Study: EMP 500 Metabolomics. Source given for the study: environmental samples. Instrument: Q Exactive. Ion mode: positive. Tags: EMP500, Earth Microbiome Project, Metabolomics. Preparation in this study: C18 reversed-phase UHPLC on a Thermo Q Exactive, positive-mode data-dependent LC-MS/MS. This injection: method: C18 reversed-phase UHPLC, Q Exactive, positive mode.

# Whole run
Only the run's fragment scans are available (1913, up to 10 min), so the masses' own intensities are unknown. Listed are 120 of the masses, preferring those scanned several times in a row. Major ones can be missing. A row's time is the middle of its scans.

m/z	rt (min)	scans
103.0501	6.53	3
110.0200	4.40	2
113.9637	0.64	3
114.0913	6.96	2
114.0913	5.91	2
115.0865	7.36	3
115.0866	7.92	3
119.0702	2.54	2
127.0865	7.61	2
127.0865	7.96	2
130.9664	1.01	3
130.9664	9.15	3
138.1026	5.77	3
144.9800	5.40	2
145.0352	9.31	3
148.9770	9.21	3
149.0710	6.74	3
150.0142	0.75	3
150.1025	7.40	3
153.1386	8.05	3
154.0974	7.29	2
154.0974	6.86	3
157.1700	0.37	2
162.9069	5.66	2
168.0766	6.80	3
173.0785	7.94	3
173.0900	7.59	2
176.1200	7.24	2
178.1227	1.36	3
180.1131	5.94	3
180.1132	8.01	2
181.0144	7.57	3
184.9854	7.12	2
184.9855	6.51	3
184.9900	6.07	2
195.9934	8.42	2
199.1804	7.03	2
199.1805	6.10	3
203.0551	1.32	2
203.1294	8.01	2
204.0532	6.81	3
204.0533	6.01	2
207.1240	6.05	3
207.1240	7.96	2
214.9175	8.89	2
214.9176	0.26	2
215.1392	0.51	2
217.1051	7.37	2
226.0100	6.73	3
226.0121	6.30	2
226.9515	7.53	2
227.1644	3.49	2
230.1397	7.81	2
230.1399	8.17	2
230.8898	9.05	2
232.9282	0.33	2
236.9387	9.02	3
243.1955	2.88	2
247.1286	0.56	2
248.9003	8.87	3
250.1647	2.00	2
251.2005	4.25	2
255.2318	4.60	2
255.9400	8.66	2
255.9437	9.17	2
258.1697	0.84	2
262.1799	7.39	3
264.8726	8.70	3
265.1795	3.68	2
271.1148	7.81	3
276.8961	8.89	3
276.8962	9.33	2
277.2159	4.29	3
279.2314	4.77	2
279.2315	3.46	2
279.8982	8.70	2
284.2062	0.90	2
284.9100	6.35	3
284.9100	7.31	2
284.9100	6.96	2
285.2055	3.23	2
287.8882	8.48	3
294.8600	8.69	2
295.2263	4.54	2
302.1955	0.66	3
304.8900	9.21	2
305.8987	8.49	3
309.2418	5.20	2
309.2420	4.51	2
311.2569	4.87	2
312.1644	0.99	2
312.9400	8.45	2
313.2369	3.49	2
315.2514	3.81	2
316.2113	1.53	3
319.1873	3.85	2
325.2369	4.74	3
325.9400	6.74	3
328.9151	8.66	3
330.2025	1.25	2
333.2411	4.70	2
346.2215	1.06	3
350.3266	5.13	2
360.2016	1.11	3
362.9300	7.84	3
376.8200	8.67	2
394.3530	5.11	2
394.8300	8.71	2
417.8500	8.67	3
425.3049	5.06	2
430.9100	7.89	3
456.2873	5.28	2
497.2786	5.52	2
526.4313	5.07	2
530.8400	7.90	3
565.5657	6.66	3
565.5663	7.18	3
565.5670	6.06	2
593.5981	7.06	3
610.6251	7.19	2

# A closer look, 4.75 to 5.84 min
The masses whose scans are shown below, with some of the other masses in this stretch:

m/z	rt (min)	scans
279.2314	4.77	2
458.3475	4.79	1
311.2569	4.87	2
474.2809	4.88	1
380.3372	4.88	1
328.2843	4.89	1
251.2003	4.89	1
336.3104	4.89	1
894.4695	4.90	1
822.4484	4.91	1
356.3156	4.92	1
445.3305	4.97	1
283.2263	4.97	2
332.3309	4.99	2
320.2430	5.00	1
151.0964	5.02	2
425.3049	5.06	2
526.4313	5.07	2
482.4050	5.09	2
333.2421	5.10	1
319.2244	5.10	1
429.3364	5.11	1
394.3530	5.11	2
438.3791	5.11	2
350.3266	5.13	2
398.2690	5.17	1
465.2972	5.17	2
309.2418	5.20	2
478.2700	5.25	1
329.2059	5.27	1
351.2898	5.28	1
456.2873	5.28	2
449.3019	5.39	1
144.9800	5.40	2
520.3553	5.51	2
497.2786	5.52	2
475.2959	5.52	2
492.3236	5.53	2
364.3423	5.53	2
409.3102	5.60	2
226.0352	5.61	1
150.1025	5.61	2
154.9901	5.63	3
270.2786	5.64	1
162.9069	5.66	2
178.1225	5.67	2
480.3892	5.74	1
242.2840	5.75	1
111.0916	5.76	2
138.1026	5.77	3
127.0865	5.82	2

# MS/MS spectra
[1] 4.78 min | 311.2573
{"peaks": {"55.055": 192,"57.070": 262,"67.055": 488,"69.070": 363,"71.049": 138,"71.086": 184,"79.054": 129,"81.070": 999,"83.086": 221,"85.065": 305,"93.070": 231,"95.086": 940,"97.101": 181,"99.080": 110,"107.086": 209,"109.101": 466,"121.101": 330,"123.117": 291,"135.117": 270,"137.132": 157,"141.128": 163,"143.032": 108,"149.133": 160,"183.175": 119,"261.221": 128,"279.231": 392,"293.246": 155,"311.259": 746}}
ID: Ion formula C19H35O3+; adduct and structure open.
Peak formulas, by exact mass: m/z 55.055 C4H7+ | m/z 57.070 C4H9+ | m/z 67.055 C5H7+ | m/z 69.070 C5H9+ | m/z 71.049 C4H7O+ | m/z 71.086 C5H11+ | m/z 79.054 C6H7+ | m/z 81.070 C6H9+ | m/z 83.086 C6H11+ | m/z 85.065 C5H9O+ | m/z 93.070 C7H9+ | m/z 95.086 C7H11+ | m/z 97.101 C7H13+ | m/z 99.080 C6H11O+ | m/z 107.086 C8H11+ | m/z 109.101 C8H13+ | m/z 121.101 C9H13+ | m/z 123.117 C9H15+ | m/z 135.117 C10H15+ | m/z 137.132 C10H17+ | m/z 141.128 C9H17O+ | m/z 149.133 C11H17+ | m/z 183.175 C12H23O+ | m/z 261.221 C18H29O+ | m/z 279.231 C18H31O2+ | m/z 311.259 C19H35O3+ precursor

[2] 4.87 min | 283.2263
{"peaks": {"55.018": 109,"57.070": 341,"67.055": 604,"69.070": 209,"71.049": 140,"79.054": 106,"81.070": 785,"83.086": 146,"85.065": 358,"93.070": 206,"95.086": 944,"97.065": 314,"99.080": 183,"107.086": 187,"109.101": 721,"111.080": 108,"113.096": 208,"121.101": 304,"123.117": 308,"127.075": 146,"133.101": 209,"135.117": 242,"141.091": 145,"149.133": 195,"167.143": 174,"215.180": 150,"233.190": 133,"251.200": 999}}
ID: Tentatively the lipid FA 16:2;O methyl ester (C17H30O3, [M+H]+).
Peak formulas, by exact mass: m/z 55.018 C3H3O+ | m/z 57.070 C4H9+ | m/z 67.055 C5H7+ | m/z 69.070 C5H9+ | m/z 71.049 C4H7O+ | m/z 79.054 C6H7+ | m/z 81.070 C6H9+ | m/z 83.086 C6H11+ | m/z 85.065 C5H9O+ | m/z 93.070 C7H9+ | m/z 95.086 C7H11+ | m/z 97.065 C6H9O+ | m/z 99.080 C6H11O+ | m/z 107.086 C8H11+ | m/z 109.101 C8H13+ | m/z 111.080 C7H11O+ | m/z 113.096 C7H13O+ | m/z 121.101 C9H13+ | m/z 123.117 C9H15+ | m/z 127.075 C7H11O2+ | m/z 133.101 C10H13+ | m/z 135.117 C10H15+ | m/z 141.091 C8H13O2+ | m/z 149.133 C11H17+ | m/z 167.143 C11H19O+ | m/z 215.180 C16H23+ | m/z 233.190 C16H25O+ | m/z 251.200 C16H27O2+

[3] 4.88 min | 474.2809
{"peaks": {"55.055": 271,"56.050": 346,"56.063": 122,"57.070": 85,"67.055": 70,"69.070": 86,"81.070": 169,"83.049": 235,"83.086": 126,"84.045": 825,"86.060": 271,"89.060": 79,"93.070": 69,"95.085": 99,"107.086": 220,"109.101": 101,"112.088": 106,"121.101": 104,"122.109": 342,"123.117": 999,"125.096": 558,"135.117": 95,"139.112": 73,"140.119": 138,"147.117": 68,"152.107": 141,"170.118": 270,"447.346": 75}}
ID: Ion C22H40N3O8+, likely [M+NH4]+ of C22H36N2O8; structure open. Another ion of the same compound would help confirm this.
Peak formulas, by exact mass: m/z 55.055 C4H7+ | m/z 56.050 C3H6N+ | m/z 57.070 C4H9+ | m/z 67.055 C5H7+ | m/z 69.070 C5H9+ | m/z 81.070 C6H9+ | m/z 83.049 C5H7O+ | m/z 83.086 C6H11+ | m/z 84.045 C4H6NO+ | m/z 86.060 C4H8NO+ | m/z 89.060 C4H9O2+ | m/z 93.070 C7H9+ | m/z 95.085 C7H11+ | m/z 107.086 C8H11+ | m/z 109.101 C8H13+ | m/z 121.101 C9H13+ | m/z 123.117 C9H15+ | m/z 125.096 C8H13O+ | m/z 135.117 C10H15+ | m/z 139.112 C9H15O+ | m/z 140.119 C7H14N3+ | m/z 147.117 C11H15+ | m/z 152.107 C9H14NO+ | m/z 170.118 C9H16NO2+

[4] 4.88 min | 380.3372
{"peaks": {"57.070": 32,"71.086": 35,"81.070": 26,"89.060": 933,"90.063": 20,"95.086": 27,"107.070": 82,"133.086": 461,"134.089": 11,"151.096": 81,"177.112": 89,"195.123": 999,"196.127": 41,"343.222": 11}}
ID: [M+NH4]+ of C20H42O5; a weak lead is 3,6,9,12-Tetraoxatetracosan-1-ol, CCCCCCCCCCCCOCCOCCOCCOCCO or something close to it. Class: Organooxygen compounds.
Peak formulas, by exact mass: m/z 107.070 C4H11O3+ | m/z 151.096 C6H15O4+ | m/z 195.123 C8H19O5+

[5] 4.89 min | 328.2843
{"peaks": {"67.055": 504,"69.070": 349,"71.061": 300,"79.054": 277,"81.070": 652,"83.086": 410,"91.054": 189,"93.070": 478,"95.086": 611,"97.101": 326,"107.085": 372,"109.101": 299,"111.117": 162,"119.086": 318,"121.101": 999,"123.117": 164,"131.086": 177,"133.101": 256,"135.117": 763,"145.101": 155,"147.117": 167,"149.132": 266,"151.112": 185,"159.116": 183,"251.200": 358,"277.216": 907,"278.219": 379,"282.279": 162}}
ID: Ion C19H38NO3+, likely [M+NH4]+ of C19H34O3; structure open.
Peak formulas, by exact mass: m/z 67.055 C5H7+ | m/z 69.070 C5H9+ | m/z 79.054 C6H7+ | m/z 81.070 C6H9+ | m/z 83.086 C6H11+ | m/z 91.054 C7H7+ | m/z 93.070 C7H9+ | m/z 95.086 C7H11+ | m/z 97.101 C7H13+ | m/z 107.085 C8H11+ | m/z 109.101 C8H13+ | m/z 111.117 C8H15+ | m/z 119.086 C9H11+ | m/z 121.101 C9H13+ | m/z 123.117 C9H15+ | m/z 131.086 C10H11+ | m/z 133.101 C10H13+ | m/z 135.117 C10H15+ | m/z 145.101 C11H13+ | m/z 147.117 C11H15+ | m/z 149.132 C11H17+ | m/z 151.112 C10H15O+ | m/z 159.116 C12H15+ | m/z 251.200 C16H27O2+ | m/z 282.279 C18H36NO+

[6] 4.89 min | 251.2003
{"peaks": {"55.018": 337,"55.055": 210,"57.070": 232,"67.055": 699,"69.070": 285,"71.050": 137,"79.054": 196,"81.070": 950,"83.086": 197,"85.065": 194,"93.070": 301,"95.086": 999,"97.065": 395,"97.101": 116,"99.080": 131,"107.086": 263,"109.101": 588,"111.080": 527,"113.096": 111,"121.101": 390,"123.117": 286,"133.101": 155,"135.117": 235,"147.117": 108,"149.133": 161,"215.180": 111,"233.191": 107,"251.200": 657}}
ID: Ion formula C16H27O2+; adduct and structure open.
Peak formulas, by exact mass: m/z 55.018 C3H3O+ | m/z 55.055 C4H7+ | m/z 57.070 C4H9+ | m/z 67.055 C5H7+ | m/z 69.070 C5H9+ | m/z 71.050 C4H7O+ | m/z 79.054 C6H7+ | m/z 81.070 C6H9+ | m/z 83.086 C6H11+ | m/z 85.065 C5H9O+ | m/z 93.070 C7H9+ | m/z 95.086 C7H11+ | m/z 97.065 C6H9O+ | m/z 97.101 C7H13+ | m/z 99.080 C6H11O+ | m/z 107.086 C8H11+ | m/z 109.101 C8H13+ | m/z 111.080 C7H11O+ | m/z 113.096 C7H13O+ | m/z 121.101 C9H13+ | m/z 123.117 C9H15+ | m/z 133.101 C10H13+ | m/z 135.117 C10H15+ | m/z 147.117 C11H15+ | m/z 149.133 C11H17+ | m/z 215.180 C16H23+ | m/z 233.191 C16H25O+ | m/z 251.200 C16H27O2+ precursor

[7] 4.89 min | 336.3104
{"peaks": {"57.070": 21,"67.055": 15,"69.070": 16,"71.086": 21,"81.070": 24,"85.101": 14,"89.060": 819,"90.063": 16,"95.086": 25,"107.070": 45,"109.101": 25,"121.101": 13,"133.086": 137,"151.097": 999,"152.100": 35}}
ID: [M+NH4]+ of C18H38O4; probably Triethylene Glycol Monododecyl Ether, CCCCCCCCCCCCOCCOCCOCCO or a near isomer. Class: Organooxygen compounds.
Peak formulas, by exact mass: m/z 107.070 C4H11O3+ | m/z 151.097 C6H15O4+

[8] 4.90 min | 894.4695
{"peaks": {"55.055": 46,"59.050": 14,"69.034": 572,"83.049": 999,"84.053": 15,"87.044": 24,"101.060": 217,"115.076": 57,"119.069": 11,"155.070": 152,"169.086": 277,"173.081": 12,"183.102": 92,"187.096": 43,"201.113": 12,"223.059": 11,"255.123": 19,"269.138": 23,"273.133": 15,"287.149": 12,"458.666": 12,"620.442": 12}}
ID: By mass alone: 115.076 C6H11O2+, 83.049 C5H7O+, 69.034 C4H5O+. Formula: undetermined. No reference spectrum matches.

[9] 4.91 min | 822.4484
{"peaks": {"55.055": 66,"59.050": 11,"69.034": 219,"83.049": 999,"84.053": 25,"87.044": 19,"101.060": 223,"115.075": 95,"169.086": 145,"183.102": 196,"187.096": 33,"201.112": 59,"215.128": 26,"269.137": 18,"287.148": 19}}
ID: Best ion formula, uncertain: C39H68NO17+.
Peak formulas, by exact mass: m/z 55.055 C4H7+ | m/z 69.034 C4H5O+ | m/z 83.049 C5H7O+ | m/z 101.060 C5H9O2+ | m/z 115.075 C6H11O2+ | m/z 169.086 C9H13O3+ | m/z 183.102 C10H15O3+ | m/z 201.112 C10H17O4+

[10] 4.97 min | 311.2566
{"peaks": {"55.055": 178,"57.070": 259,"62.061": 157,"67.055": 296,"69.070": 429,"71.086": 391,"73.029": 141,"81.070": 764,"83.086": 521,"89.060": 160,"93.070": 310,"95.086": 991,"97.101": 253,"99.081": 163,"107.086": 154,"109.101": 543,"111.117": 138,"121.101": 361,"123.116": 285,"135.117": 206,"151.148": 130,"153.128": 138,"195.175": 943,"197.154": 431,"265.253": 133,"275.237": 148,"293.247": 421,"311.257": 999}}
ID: Comes out with scan 5, and the two masses fit one molecule, C19H34O3, as [M+NH4]+ there and [M+H]+ here. So this ion is probably C19H35O3+.
Peak formulas, by exact mass: m/z 55.055 C4H7+ | m/z 57.070 C4H9+ | m/z 67.055 C5H7+ | m/z 69.070 C5H9+ | m/z 71.086 C5H11+ | m/z 73.029 C3H5O2+ | m/z 81.070 C6H9+ | m/z 83.086 C6H11+ | m/z 93.070 C7H9+ | m/z 95.086 C7H11+ | m/z 97.101 C7H13+ | m/z 99.081 C6H11O+ | m/z 107.086 C8H11+ | m/z 109.101 C8H13+ | m/z 111.117 C8H15+ | m/z 121.101 C9H13+ | m/z 123.116 C9H15+ | m/z 135.117 C10H15+ | m/z 151.148 C11H19+ | m/z 153.128 C10H17O+ | m/z 195.175 C13H23O+ | m/z 197.154 C12H21O2+ | m/z 265.253 C18H33O+ | m/z 275.237 C19H31O+ | m/z 293.247 C19H33O2+ | m/z 311.257 C19H35O3+ precursor

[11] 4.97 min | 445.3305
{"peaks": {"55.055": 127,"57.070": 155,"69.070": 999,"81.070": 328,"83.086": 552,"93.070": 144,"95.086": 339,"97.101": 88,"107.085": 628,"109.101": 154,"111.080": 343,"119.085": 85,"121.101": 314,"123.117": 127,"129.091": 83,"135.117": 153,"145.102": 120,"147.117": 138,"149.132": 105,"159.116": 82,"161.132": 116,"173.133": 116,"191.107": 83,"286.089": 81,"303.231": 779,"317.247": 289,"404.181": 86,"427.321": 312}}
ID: Best ion formula, uncertain: C28H45O4+. Another ion of the same compound would help confirm this.
Peak formulas, by exact mass: m/z 55.055 C4H7+ | m/z 57.070 C4H9+ | m/z 69.070 C5H9+ | m/z 81.070 C6H9+ | m/z 83.086 C6H11+ | m/z 93.070 C7H9+ | m/z 95.086 C7H11+ | m/z 97.101 C7H13+ | m/z 107.085 C8H11+ | m/z 109.101 C8H13+ | m/z 111.080 C7H11O+ | m/z 119.085 C9H11+ | m/z 121.101 C9H13+ | m/z 123.117 C9H15+ | m/z 129.091 C7H13O2+ | m/z 135.117 C10H15+ | m/z 145.102 C11H13+ | m/z 147.117 C11H15+ | m/z 149.132 C11H17+ | m/z 159.116 C12H15+ | m/z 161.132 C12H17+ | m/z 173.133 C13H17+ | m/z 191.107 C12H15O2+ | m/z 303.231 C20H31O2+ | m/z 317.247 C21H33O2+ | m/z 427.321 C28H43O3+

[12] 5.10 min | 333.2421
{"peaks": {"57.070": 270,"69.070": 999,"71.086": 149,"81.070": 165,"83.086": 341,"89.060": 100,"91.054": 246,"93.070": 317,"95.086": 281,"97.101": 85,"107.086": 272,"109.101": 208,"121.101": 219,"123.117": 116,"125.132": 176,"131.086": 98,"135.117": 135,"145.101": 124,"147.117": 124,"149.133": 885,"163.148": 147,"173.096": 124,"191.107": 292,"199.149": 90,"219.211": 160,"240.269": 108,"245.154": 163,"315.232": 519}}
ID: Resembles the [M+H-H2O]+ spectrum of FA 20:3 (m/z 289.2526); the precursor differs by +CO2. That gives C21H33O3+. The scaffold is a hypothesis.
Peak formulas, by exact mass: m/z 57.070 C4H9+ | m/z 69.070 C5H9+ | m/z 71.086 C5H11+ | m/z 81.070 C6H9+ | m/z 83.086 C6H11+ | m/z 91.054 C7H7+ | m/z 93.070 C7H9+ | m/z 95.086 C7H11+ | m/z 97.101 C7H13+ | m/z 107.086 C8H11+ | m/z 109.101 C8H13+ | m/z 121.101 C9H13+ | m/z 123.117 C9H15+ | m/z 131.086 C10H11+ | m/z 135.117 C10H15+ | m/z 145.101 C11H13+ | m/z 147.117 C11H15+ | m/z 149.133 C11H17+ | m/z 163.148 C12H19+ | m/z 191.107 C12H15O2+ | m/z 245.154 C16H21O2+ | m/z 315.232 C21H31O2+

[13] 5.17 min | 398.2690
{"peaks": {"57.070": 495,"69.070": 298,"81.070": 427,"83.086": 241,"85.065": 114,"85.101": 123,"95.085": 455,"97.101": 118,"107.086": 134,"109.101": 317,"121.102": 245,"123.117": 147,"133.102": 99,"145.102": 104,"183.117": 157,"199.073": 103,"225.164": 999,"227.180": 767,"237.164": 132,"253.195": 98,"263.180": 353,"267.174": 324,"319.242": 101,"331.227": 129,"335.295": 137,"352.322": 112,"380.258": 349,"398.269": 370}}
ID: Best ion formula, uncertain: C25H36NO3+.
Peak formulas, by exact mass: m/z 57.070 C4H9+ | m/z 69.070 C5H9+ | m/z 81.070 C6H9+ | m/z 83.086 C6H11+ | m/z 85.065 C5H9O+ | m/z 85.101 C6H13+ | m/z 95.085 C7H11+ | m/z 97.101 C7H13+ | m/z 107.086 C8H11+ | m/z 109.101 C8H13+ | m/z 121.102 C9H13+ | m/z 123.117 C9H15+ | m/z 133.102 C10H13+ | m/z 145.102 C11H13+ | m/z 183.117 C14H15+ | m/z 225.164 C17H21+ | m/z 227.180 C17H23+ | m/z 237.164 C18H21+ | m/z 253.195 C19H25+ | m/z 263.180 C20H23+ | m/z 267.174 C19H23O+ | m/z 319.242 C24H31+ | m/z 331.227 C21H31O3+ | m/z 380.258 C25H34NO2+ | m/z 398.269 C25H36NO3+ precursor

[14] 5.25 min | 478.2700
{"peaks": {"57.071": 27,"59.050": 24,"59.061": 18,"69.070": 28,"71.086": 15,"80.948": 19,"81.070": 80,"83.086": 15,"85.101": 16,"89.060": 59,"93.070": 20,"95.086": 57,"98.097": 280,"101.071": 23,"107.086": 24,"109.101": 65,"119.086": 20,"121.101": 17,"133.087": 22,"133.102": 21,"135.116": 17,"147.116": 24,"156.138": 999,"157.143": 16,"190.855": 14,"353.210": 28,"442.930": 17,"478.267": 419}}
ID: By mass alone: 109.101 C8H13+, 98.097 C6H12N+, 95.086 C7H11+, 89.060 C4H9O2+, 81.070 C6H9+. Ranked ion formulas (unconfirmed): C28H36N3O4+, score 0.15. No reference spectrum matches.

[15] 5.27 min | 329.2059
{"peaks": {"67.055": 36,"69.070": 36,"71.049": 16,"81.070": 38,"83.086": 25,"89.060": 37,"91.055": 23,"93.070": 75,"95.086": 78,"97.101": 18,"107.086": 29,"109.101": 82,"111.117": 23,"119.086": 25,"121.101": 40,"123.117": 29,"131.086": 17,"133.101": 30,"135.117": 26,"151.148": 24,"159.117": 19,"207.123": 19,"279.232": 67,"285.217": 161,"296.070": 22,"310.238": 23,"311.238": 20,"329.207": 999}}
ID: Losses from the precursor: CO2 to 285.217. By mass alone: 159.117 C12H15+, 151.148 C11H19+, 135.117 C10H15+, 133.101 C10H13+, 131.086 C10H11+, 123.117 C9H15+, 121.101 C9H13+, 119.086 C9H11+, 111.117 C8H15+, 109.101 C8H13+, 107.086 C8H11+, 97.101 C7H13+, 95.086 C7H11+, 93.070 C7H9+, 91.055 C7H7+, 89.060 C4H9O2+, 83.086 C6H11+, 81.070 C6H9+, 69.070 C5H9+, 67.055 C5H7+. Possible markers: 89.060 (polyethylene glycol unit). Ranked ion formulas (unconfirmed): C16H29N2O5+, score 0.20. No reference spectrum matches.

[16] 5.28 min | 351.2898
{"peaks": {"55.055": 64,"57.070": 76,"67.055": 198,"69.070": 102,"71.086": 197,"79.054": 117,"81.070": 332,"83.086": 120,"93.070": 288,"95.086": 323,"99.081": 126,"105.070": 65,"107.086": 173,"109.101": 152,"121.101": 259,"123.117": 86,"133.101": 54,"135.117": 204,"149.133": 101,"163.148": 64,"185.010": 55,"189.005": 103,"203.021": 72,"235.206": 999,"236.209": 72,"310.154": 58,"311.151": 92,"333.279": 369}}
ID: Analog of FA 18:3;O; mass difference +56.0626, +C4H8. Likely C22H38O3, observed as [M+H]+. Reads as C4H8 more (longer chain). The scaffold is a hypothesis.
Peak formulas, by exact mass: m/z 55.055 C4H7+ | m/z 67.055 C5H7+ | m/z 69.070 C5H9+ | m/z 71.086 C5H11+ | m/z 79.054 C6H7+ | m/z 81.070 C6H9+ | m/z 83.086 C6H11+ | m/z 93.070 C7H9+ | m/z 95.086 C7H11+ | m/z 99.081 C6H11O+ | m/z 105.070 C8H9+ | m/z 107.086 C8H11+ | m/z 109.101 C8H13+ | m/z 121.101 C9H13+ | m/z 123.117 C9H15+ | m/z 133.101 C10H13+ | m/z 135.117 C10H15+ | m/z 149.133 C11H17+ | m/z 163.148 C12H19+ | m/z 235.206 C16H27O+ | m/z 333.279 C22H37O2+

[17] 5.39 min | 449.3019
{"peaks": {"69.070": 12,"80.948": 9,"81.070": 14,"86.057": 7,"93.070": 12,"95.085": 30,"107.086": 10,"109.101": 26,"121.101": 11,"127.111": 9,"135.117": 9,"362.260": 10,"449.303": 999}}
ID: Ion formula C28H42NaO3+; adduct and structure open. Another ion of the same compound would help confirm this.
Peak formulas, by exact mass: m/z 69.070 C5H9+ | m/z 81.070 C6H9+ | m/z 93.070 C7H9+ | m/z 95.085 C7H11+ | m/z 107.086 C8H11+ | m/z 109.101 C8H13+ | m/z 121.101 C9H13+ | m/z 127.111 C8H15O+ | m/z 135.117 C10H15+ | m/z 449.303 C28H42NaO3+ precursor

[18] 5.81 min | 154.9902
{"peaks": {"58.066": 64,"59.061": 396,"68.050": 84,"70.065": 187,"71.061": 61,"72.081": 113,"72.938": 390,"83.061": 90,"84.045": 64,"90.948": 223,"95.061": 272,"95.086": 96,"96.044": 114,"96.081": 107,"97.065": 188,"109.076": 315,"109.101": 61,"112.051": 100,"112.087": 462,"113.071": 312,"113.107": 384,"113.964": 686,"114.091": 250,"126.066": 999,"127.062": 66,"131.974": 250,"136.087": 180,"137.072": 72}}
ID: Likely iron adduct ion: FeC4H7N2O+.

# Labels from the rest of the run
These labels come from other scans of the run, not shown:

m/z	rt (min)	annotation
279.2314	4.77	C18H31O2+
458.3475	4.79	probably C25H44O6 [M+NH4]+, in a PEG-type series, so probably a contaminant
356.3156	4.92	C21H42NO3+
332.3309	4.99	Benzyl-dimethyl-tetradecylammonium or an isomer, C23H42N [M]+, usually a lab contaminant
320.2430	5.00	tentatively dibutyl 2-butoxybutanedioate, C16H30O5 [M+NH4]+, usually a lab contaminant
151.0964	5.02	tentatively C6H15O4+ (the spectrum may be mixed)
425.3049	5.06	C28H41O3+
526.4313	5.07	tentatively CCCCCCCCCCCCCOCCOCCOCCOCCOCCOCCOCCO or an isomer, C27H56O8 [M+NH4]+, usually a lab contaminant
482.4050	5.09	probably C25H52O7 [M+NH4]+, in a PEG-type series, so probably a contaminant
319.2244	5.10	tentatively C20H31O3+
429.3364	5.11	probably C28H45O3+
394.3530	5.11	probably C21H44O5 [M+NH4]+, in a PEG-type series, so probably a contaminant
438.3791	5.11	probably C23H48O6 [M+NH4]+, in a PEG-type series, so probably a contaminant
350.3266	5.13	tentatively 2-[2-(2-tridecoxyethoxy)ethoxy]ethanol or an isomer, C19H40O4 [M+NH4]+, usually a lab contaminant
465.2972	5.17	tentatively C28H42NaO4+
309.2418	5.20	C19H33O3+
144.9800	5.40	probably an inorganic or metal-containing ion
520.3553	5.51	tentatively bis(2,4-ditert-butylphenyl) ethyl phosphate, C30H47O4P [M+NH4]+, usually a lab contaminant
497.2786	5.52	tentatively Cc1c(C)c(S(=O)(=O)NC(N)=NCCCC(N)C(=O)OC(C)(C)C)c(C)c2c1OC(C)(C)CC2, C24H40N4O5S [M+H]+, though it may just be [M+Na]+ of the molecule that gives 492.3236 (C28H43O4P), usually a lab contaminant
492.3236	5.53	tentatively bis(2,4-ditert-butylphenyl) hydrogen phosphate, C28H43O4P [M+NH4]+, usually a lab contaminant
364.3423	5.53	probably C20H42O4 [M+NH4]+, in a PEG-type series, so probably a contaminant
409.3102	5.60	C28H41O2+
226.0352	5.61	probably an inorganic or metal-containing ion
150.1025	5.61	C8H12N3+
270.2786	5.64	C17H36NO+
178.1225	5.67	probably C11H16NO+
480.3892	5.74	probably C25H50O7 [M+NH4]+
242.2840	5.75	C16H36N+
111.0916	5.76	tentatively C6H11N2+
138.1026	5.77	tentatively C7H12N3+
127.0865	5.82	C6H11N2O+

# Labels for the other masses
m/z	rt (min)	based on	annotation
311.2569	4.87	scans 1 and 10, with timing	probably [M+H]+ of the molecule that gives 328.2843 (C19H34O3)
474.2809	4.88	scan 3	probably C22H36N2O8 [M+NH4]+
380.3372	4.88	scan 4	tentatively 3,6,9,12-Tetraoxatetracosan-1-ol or an isomer, C20H42O5 [M+NH4]+, usually a lab contaminant
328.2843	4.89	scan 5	probably C19H34O3 [M+NH4]+
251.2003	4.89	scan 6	C16H27O2+
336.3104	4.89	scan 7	likely Triethylene Glycol Monododecyl Ether or an isomer, C18H38O4 [M+NH4]+, usually a lab contaminant
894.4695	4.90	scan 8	unknown
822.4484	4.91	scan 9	tentatively C39H68NO17+
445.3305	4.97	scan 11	tentatively C28H45O4+
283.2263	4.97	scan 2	tentatively FA 16:2;O methyl ester, C17H30O3 [M+H]+
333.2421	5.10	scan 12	C21H33O3+
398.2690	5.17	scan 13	tentatively C25H36NO3+
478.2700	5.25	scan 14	unknown
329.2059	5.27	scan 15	unknown
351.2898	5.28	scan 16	probably C22H38O3 [M+H]+
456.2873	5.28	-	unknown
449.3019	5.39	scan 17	probably C28H42NaO3+
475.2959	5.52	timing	probably [M+H]+ of the molecule that gives 492.3236 (C28H43O4P), usually a lab contaminant
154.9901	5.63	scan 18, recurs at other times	probably an iron adduct ion (perhaps background, or a peak's tail)
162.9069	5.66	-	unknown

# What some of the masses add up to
- At 4.89 min, 2 masses probably come from one molecule, C19H34O3: 328.2843 [M+NH4]+ and 311.2569 [M+H]+.
- At 5.53 min, 2 masses probably come from one molecule, tentatively bis(2,4-ditert-butylphenyl) hydrogen phosphate (C28H43O4P), usually a lab contaminant: 492.3236 [M+NH4]+ and 475.2959 [M+H]+.